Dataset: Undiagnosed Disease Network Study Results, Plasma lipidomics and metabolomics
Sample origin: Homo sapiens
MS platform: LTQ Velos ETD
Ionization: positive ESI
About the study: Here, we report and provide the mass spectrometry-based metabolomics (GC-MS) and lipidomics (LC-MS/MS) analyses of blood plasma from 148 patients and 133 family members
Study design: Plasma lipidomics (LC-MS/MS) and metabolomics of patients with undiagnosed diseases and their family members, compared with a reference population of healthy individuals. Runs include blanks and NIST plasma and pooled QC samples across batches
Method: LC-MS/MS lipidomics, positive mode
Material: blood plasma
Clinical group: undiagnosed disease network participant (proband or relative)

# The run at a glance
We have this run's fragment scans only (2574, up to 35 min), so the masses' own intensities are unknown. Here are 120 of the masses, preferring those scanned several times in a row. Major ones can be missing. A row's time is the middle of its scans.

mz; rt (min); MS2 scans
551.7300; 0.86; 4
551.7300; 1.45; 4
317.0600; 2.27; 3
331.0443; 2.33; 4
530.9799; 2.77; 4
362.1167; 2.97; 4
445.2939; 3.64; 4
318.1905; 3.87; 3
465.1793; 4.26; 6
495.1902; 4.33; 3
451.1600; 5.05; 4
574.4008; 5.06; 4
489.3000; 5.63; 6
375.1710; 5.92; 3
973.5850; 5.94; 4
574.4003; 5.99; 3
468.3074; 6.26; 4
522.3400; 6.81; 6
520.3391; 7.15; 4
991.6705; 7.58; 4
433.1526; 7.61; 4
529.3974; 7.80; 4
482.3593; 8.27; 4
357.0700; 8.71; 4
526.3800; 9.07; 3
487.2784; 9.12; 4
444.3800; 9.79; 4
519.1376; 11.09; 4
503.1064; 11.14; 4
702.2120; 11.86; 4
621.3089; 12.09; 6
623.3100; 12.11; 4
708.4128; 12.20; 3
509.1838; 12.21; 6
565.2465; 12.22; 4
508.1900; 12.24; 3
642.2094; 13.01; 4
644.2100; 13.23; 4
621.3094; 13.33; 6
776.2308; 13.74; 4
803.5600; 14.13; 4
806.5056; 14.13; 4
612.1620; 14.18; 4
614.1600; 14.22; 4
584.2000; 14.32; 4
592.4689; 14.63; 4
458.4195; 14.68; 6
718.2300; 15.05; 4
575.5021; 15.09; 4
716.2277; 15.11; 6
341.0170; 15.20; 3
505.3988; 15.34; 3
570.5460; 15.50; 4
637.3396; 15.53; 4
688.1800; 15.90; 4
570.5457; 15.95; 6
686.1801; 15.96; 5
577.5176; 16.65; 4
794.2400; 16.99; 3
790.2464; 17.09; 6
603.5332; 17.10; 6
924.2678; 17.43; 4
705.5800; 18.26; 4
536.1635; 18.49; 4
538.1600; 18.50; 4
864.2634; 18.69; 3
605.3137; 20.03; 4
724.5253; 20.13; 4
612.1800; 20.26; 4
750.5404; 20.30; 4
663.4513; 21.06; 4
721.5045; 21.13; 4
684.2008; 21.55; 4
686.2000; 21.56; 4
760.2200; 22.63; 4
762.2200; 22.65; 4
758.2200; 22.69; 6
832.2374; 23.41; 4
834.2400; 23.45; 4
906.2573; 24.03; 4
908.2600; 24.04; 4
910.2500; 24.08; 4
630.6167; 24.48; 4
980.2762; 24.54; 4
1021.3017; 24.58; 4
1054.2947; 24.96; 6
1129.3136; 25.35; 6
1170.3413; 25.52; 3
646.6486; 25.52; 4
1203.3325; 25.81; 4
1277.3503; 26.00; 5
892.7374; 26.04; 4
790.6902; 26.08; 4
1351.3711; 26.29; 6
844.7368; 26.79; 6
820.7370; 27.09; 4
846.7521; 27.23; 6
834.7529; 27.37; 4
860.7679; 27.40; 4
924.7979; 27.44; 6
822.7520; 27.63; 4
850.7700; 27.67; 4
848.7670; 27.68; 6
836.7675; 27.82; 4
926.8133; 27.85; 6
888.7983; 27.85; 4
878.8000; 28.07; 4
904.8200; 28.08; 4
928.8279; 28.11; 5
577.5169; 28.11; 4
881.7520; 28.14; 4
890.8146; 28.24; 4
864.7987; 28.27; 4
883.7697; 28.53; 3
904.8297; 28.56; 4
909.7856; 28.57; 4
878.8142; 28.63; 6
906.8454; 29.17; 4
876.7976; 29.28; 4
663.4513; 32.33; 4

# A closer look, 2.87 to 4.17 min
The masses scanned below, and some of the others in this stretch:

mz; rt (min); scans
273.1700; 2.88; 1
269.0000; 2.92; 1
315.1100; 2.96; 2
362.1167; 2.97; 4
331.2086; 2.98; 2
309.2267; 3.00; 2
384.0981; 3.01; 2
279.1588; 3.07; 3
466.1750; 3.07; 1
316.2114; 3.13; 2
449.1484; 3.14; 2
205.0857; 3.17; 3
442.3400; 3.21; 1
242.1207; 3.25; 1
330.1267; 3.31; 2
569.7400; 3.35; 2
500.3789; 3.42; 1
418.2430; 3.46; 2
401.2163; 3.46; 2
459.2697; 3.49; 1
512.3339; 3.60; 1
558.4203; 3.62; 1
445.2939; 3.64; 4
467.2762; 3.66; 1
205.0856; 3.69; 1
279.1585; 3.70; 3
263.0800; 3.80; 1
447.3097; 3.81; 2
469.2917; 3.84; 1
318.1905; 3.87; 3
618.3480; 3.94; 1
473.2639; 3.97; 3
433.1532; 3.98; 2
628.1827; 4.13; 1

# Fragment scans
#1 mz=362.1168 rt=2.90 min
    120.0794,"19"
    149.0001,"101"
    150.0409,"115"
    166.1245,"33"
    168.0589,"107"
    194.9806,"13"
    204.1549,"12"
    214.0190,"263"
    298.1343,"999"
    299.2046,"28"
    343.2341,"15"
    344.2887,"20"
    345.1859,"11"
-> Composition C17H20N3O4S+; not identified further. This scan alone may not settle the call.

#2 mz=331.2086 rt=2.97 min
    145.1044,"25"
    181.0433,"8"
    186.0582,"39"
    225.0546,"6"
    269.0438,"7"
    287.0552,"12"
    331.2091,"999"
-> Composition C15H32NaO6+; not identified further. This ion alone may not settle the call.

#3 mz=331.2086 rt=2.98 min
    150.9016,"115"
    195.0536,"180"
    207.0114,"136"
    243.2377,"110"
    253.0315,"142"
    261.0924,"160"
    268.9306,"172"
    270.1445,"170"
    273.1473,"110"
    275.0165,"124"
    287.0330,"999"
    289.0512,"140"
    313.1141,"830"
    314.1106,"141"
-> Composition C15H32NaO6+; not identified further. This ion alone may not settle the call.

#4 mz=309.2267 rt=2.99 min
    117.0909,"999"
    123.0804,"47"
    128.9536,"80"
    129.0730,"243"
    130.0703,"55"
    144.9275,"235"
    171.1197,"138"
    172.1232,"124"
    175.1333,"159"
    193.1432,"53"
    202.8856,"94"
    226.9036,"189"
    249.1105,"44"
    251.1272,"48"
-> Ion C15H33O6+, likely [M+H]+ of C15H32O6; structure open.
Assigned peaks:
- 117.0909: C6H13O2+
- 123.0804: C8H11O+
- 175.1333: C9H19O3+
- 193.1432: C9H21O4+
Candidates for C15H32O6 [M+H]+, with the chance of each:
- PPG (5), CC(O)COC(C)COC(C)COC(C)COC(C)CO, p=8%
- OCCCOCCCOCCCOCCCOCCCO, p=7%
- not listed, p=85%

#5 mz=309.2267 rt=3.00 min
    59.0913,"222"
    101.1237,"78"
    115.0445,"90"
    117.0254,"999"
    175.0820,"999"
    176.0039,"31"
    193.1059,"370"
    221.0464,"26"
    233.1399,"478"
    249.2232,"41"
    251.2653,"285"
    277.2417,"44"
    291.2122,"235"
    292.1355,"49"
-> Composition C15H33O6+; not identified further. This scan alone may not settle the call. Some main peaks are unassigned, so the spectrum may be mixed.

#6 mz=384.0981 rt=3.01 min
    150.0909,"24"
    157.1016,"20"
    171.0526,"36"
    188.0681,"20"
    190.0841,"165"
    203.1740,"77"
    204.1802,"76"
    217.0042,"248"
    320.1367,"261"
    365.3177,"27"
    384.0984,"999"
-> Likely Omeprazole sulfone, COc1ccc2nc(S(=O)(=O)Cc3ncc(C)c(OC)c3C)[nH]c2c1 (C17H19N3O4S, [M+Na]+).
Assigned peaks:
- 150.0909: C9H12NO+ (piece *Cc1ncc(C)c(OC)c1C)
- 157.1016: C12H13+
- 171.0526: C8H8N2NaO+
- 188.0681: C9H11NNaO2+
- 190.0841: C9H13NNaO2+
- 217.0042: C8H6N2NaO2S+
- 320.1367: C17H19N3NaO2+ loss of O2S
- 384.0984: precursor
Candidates for C17H19N3O4S [M+Na]+, with the chance of each:
- Omeprazole sulfone, COc1ccc2nc(S(=O)(=O)Cc3ncc(C)c(OC)c3C)[nH]c2c1, p=86%
- 5-hydroxyomeprazole, COc1ccc2nc([S+]([O-])Cc3ncc(CO)c(OC)c3C)[nH]c2c1, p=5%
- not listed, p=9%

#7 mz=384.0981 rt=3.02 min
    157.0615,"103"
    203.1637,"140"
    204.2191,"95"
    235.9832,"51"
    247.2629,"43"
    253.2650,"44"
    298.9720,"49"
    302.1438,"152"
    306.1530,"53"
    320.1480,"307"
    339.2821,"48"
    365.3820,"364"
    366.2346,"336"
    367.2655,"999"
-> Composition C17H19N3NaO4S+; not identified further. This scan alone may not settle the call.

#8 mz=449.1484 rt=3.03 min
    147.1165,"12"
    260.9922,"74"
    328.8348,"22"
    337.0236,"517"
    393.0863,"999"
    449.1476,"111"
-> Mass differences fit C4H8 to 393.0863. Ranked ion formulas (unconfirmed): C20H25N4O6S+, score 0.10.

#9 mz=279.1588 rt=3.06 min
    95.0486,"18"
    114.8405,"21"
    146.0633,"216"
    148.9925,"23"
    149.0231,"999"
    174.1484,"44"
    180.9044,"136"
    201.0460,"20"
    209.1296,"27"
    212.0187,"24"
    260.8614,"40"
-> Ion C16H23O4+, likely [M+H]+ of C16H22O4; structure open.
Assigned peaks:
- 149.0231: C8H5O3+

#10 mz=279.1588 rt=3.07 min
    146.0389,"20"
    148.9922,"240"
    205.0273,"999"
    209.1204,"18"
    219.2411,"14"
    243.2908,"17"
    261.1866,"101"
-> Tentative composition C16H23O4+. This scan alone may not settle the call. Some main peaks are unassigned, so the spectrum may be mixed.

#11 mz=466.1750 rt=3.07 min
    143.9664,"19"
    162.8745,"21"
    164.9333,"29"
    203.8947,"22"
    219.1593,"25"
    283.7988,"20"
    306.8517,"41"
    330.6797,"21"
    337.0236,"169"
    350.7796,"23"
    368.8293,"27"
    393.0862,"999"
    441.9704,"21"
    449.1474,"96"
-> Ranked ion formulas (unconfirmed): C28H24N3O4+, score 0.79. Top candidate: [M+H]+ of C28H23N3O4. Under C28H24N3O4+: assigned product ions: 449.1474 C28H21N2O4+, 393.0862 C24H13N2O4+.

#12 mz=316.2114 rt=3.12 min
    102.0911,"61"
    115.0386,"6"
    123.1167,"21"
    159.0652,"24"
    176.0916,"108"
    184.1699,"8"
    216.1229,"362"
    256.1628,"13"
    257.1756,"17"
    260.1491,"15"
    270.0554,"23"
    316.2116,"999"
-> [M+H]+ of C16H29NO5; best candidate, uncertain: COC(=O)CCC(=O)OCCN1C(C)(C)CC(O)CC1(C)C.
Assigned peaks:
- 102.0911: C5H12NO+
- 123.1167: C9H15+
- 159.0652: C7H11O4+
- 176.0916: C7H14NO4+
- 216.1229: C10H18NO4+
- 260.1491: C12H22NO5+ loss of C4H8
- 316.2116: precursor
Candidates for C16H29NO5 [M+H]+, with the chance of each:
- COC(=O)CCC(=O)OCCN1C(C)(C)CC(O)CC1(C)C, p=64%
- C=C(CC(=O)OC)OOCCN1C(C)(C)CC(O)CC1(C)C, p=6%
- COC(=O)CCC(=O)OCCN1C(C)(C)CCC(O)C1(C)C, p=3%
- not listed, p=27%

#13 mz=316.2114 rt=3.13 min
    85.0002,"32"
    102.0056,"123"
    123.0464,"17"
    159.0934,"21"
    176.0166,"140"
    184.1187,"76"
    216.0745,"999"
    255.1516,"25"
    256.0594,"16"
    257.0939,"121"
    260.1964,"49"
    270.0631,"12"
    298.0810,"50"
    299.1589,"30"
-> Composition C16H30NO5+; not identified further. This scan alone may not settle the call. Some main peaks are unassigned, so the spectrum may be mixed.

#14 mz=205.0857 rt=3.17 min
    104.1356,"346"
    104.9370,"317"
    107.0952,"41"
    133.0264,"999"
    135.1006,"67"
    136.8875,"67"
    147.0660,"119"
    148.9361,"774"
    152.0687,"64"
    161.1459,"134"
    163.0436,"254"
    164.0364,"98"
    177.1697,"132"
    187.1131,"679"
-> Tentative composition C12H13O3+. This scan alone may not settle the call. Some main peaks are unassigned, so the spectrum may be mixed.

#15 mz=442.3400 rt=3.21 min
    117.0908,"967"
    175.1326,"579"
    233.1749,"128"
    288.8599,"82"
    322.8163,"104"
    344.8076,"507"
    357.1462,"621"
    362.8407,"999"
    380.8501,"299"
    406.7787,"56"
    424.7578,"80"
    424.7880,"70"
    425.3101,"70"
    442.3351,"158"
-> Low-mass fragments fit 117.0908 C6H13O2+.

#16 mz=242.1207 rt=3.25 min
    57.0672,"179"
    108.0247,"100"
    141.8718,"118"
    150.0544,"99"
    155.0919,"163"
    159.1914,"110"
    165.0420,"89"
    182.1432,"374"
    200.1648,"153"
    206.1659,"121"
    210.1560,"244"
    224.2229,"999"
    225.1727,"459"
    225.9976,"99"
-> Tentative composition C12H20NO2S+. This scan alone may not settle the call. Some main peaks are unassigned, so the spectrum may be mixed.

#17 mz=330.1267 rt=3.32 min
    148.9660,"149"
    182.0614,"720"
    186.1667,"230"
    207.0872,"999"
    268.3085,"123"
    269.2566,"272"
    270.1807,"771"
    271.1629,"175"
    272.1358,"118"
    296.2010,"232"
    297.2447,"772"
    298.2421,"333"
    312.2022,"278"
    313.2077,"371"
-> Composition C17H20N3O2S+; not identified further. This scan alone may not settle the call.

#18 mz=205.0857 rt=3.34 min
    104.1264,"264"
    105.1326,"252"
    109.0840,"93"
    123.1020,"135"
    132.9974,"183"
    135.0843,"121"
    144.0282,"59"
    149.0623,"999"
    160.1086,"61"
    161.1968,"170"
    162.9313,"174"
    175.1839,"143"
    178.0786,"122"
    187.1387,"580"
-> Tentative composition C12H13O3+. This scan alone may not settle the call. Some main peaks are unassigned, so the spectrum may be mixed.

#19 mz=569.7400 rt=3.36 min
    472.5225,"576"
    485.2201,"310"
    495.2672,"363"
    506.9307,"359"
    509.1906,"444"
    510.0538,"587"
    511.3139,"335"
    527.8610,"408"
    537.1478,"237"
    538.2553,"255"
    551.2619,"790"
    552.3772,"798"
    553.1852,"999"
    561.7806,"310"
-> Reads as inorganic or metal-containing ion. This scan alone may not settle the call.

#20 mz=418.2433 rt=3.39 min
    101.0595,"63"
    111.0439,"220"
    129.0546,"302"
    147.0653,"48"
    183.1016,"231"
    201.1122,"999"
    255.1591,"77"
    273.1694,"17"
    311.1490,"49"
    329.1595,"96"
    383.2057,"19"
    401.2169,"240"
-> Tentative: (AA-BD)2 cylic (C20H32O8, [M+NH4]+), O=C1CCCCC(=O)OCCCCOC(=O)CCCCC(=O)OCCCCO1, or a close isomer.
Assigned peaks:
- 101.0595: C5H9O2+
- 111.0439: C6H7O2+
- 129.0546: C6H9O3+
- 147.0653: C6H11O4+
- 183.1016: C10H15O3+
- 201.1122: C10H17O4+
- 255.1591: C14H23O4+
- 401.2169: C20H33O8+ loss of NH3

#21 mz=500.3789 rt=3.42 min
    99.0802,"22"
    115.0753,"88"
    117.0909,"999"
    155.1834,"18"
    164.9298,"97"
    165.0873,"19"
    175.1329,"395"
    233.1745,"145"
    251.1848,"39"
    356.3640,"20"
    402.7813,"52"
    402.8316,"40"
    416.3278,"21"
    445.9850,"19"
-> Likely PPG (8), CC(O)COC(C)COC(C)COC(C)COC(C)COC(C)COC(C)COC(C)CO (C24H50O9, [M+NH4]+).
Assigned peaks:
- 115.0753: C6H11O2+
- 117.0909: C6H13O2+
- 175.1329: C9H19O3+
- 233.1745: C12H25O4+
Candidates for C24H50O9 [M+NH4]+, with the chance of each:
- PPG (8), CC(O)COC(C)COC(C)COC(C)COC(C)COC(C)COC(C)COC(C)CO, p=78%
- not listed, p=22%

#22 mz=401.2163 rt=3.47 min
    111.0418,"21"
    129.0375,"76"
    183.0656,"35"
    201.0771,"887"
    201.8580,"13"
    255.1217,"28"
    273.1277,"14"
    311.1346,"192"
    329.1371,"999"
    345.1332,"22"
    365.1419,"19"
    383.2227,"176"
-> Elutes with scan 20, and the two masses fit one molecule, C20H32O8, as [M+NH4]+ there and [M+H]+ here. So this ion is probably C20H33O8+.

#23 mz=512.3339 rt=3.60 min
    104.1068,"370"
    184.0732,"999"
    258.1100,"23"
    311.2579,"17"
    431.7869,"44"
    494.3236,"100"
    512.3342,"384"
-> A weak lead: LPC 16:0;O, C24H50NO8P, [M+H]+.
Assigned peaks:
- 104.1068: C5H14NO+
- 184.0732: C5H15NO4P+
- 494.3236: C24H49NO7P+ loss of H2O
- 512.3342: precursor

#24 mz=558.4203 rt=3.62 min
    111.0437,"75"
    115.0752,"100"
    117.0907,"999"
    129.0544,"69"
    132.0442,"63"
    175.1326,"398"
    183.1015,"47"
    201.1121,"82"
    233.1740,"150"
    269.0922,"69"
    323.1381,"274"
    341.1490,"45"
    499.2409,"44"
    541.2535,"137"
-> [M+NH4]+ of C27H56O10; best candidate, uncertain: PPG (9), CC(O)COC(C)COC(C)COC(C)COC(C)COC(C)COC(C)COC(C)COC(C)CO.
Assigned peaks:
- 111.0437: C6H7O2+
- 115.0752: C6H11O2+
- 117.0907: C6H13O2+
- 129.0544: C6H9O3+
- 175.1326: C9H19O3+
- 183.1015: C10H15O3+
- 201.1121: C10H17O4+
- 233.1740: C12H25O4+
Candidates for C27H56O10 [M+NH4]+, with the chance of each:
- PPG (9), CC(O)COC(C)COC(C)COC(C)COC(C)COC(C)COC(C)COC(C)COC(C)CO, p=63%
- not listed, p=37%

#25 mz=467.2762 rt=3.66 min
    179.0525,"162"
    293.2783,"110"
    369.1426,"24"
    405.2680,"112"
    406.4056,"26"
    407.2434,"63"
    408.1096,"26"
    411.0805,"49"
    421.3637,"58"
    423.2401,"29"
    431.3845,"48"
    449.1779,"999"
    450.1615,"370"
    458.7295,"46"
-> Composition C27H40NaO5+; not identified further. This ion alone may not settle the call. Some main peaks are unassigned, so the spectrum may be mixed.

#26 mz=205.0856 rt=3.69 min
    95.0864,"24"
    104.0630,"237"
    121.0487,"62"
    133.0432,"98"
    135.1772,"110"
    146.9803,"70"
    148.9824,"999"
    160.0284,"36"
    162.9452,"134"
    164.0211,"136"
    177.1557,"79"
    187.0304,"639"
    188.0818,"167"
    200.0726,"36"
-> Tentative composition C12H13O3+. This scan alone may not settle the call. Some main peaks are unassigned, so the spectrum may be mixed.

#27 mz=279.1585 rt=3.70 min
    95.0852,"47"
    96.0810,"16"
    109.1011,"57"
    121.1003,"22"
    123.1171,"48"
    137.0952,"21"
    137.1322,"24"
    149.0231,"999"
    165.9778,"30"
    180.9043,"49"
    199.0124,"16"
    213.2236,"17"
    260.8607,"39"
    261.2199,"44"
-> [M+H]+ of C16H22O4; a weak lead is Dibutyl phthalate, CCCCOC(=O)c1ccccc1C(=O)OCCCC or something close to it.
Assigned peaks:
- 95.0852: C7H11+
- 109.1011: C8H13+
- 123.1171: C9H15+
- 149.0231: C8H5O3+

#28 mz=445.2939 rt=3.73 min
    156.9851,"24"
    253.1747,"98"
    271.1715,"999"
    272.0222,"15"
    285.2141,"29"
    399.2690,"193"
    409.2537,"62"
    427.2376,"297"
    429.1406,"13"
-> Composition C27H41O5+; not identified further. This scan alone may not settle the call.

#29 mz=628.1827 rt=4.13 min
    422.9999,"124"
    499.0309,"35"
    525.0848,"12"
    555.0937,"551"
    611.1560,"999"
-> Mass differences fit NH3 to 611.1560. Ranked ion formulas (unconfirmed): C25H35NNaO16+, score 0.54; C20H39NO19P+, score 0.20. Top candidate: [M+Na]+ of C25H35NO16. Under C25H35NNaO16+: fragments: 611.1560 C25H32NaO16+, 555.0937 C21H24NaO16+, 422.9999 C11H12NaO16+.

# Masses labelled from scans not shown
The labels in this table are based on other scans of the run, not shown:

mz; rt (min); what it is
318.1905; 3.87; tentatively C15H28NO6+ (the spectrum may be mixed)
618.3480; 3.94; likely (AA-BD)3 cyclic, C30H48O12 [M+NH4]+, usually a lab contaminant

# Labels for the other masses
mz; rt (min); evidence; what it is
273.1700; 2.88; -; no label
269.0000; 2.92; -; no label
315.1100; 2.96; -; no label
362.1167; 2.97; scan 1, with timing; probably [M+H]+ of the molecule that gives 384.0981 (likely Omeprazole sulfone)
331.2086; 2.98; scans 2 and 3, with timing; probably [M+Na]+ of the molecule that gives 309.2267 (C15H32O6)
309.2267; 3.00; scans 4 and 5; probably C15H32O6 [M+H]+
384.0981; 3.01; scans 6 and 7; likely Omeprazole sulfone, C17H19N3O4S [M+Na]+
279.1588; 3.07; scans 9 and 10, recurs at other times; probably C16H22O4 [M+H]+ (perhaps background, or a peak's tail)
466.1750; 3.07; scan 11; no label
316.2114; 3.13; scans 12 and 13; tentatively COC(=O)CCC(=O)OCCN1C(C)(C)CC(O)CC1(C)C, C16H29NO5 [M+H]+, usually a lab contaminant
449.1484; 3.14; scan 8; no label
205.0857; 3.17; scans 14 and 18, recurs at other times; tentatively C12H13O3+ (the spectrum may be mixed) (perhaps background, or a peak's tail)
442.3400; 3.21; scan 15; no label
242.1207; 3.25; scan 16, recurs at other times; tentatively C12H20NO2S+ (the spectrum may be mixed) (perhaps background, or a peak's tail)
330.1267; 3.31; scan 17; probably C17H20N3O2S+
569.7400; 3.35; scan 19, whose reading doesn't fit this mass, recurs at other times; no label (perhaps background, or a peak's tail)
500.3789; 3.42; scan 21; likely PPG (8), C24H50O9 [M+NH4]+, usually a lab contaminant
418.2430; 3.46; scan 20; tentatively (AA-BD)2 cylic or an isomer, C20H32O8 [M+NH4]+, usually a lab contaminant
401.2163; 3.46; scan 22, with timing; probably [M+H]+ of the molecule that gives 418.2430 (tentatively (AA-BD)2 cylic or an isomer), usually a lab contaminant
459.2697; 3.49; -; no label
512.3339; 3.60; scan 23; tentatively LPC 16:0;O, C24H50NO8P [M+H]+
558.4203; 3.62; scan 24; tentatively PPG (9), C27H56O10 [M+NH4]+, usually a lab contaminant
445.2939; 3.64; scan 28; probably C27H41O5+
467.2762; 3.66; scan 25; probably C27H40NaO5+ (the spectrum may be mixed)
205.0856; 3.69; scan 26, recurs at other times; tentatively C12H13O3+ (the spectrum may be mixed) (perhaps background, or a peak's tail)
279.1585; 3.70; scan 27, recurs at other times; tentatively Dibutyl phthalate or an isomer, C16H22O4 [M+H]+, usually a lab contaminant (perhaps background, or a peak's tail)
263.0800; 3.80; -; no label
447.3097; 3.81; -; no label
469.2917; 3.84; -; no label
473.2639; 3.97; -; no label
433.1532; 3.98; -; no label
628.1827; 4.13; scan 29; no label

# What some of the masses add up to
- At 3.00 min, 2 masses probably come from one molecule, C15H32O6: 309.2267 [M+H]+ and 331.2086 [M+Na]+.
- At 3.01 min, 2 masses probably come from one molecule, likely Omeprazole sulfone (C17H19N3O4S): 384.0981 [M+Na]+ and 362.1167 [M+H]+.
- At 3.46 min, 2 masses probably come from one molecule, tentatively (AA-BD)2 cylic or an isomer (C20H32O8), usually a lab contaminant: 418.2430 [M+NH4]+ and 401.2163 [M+H]+.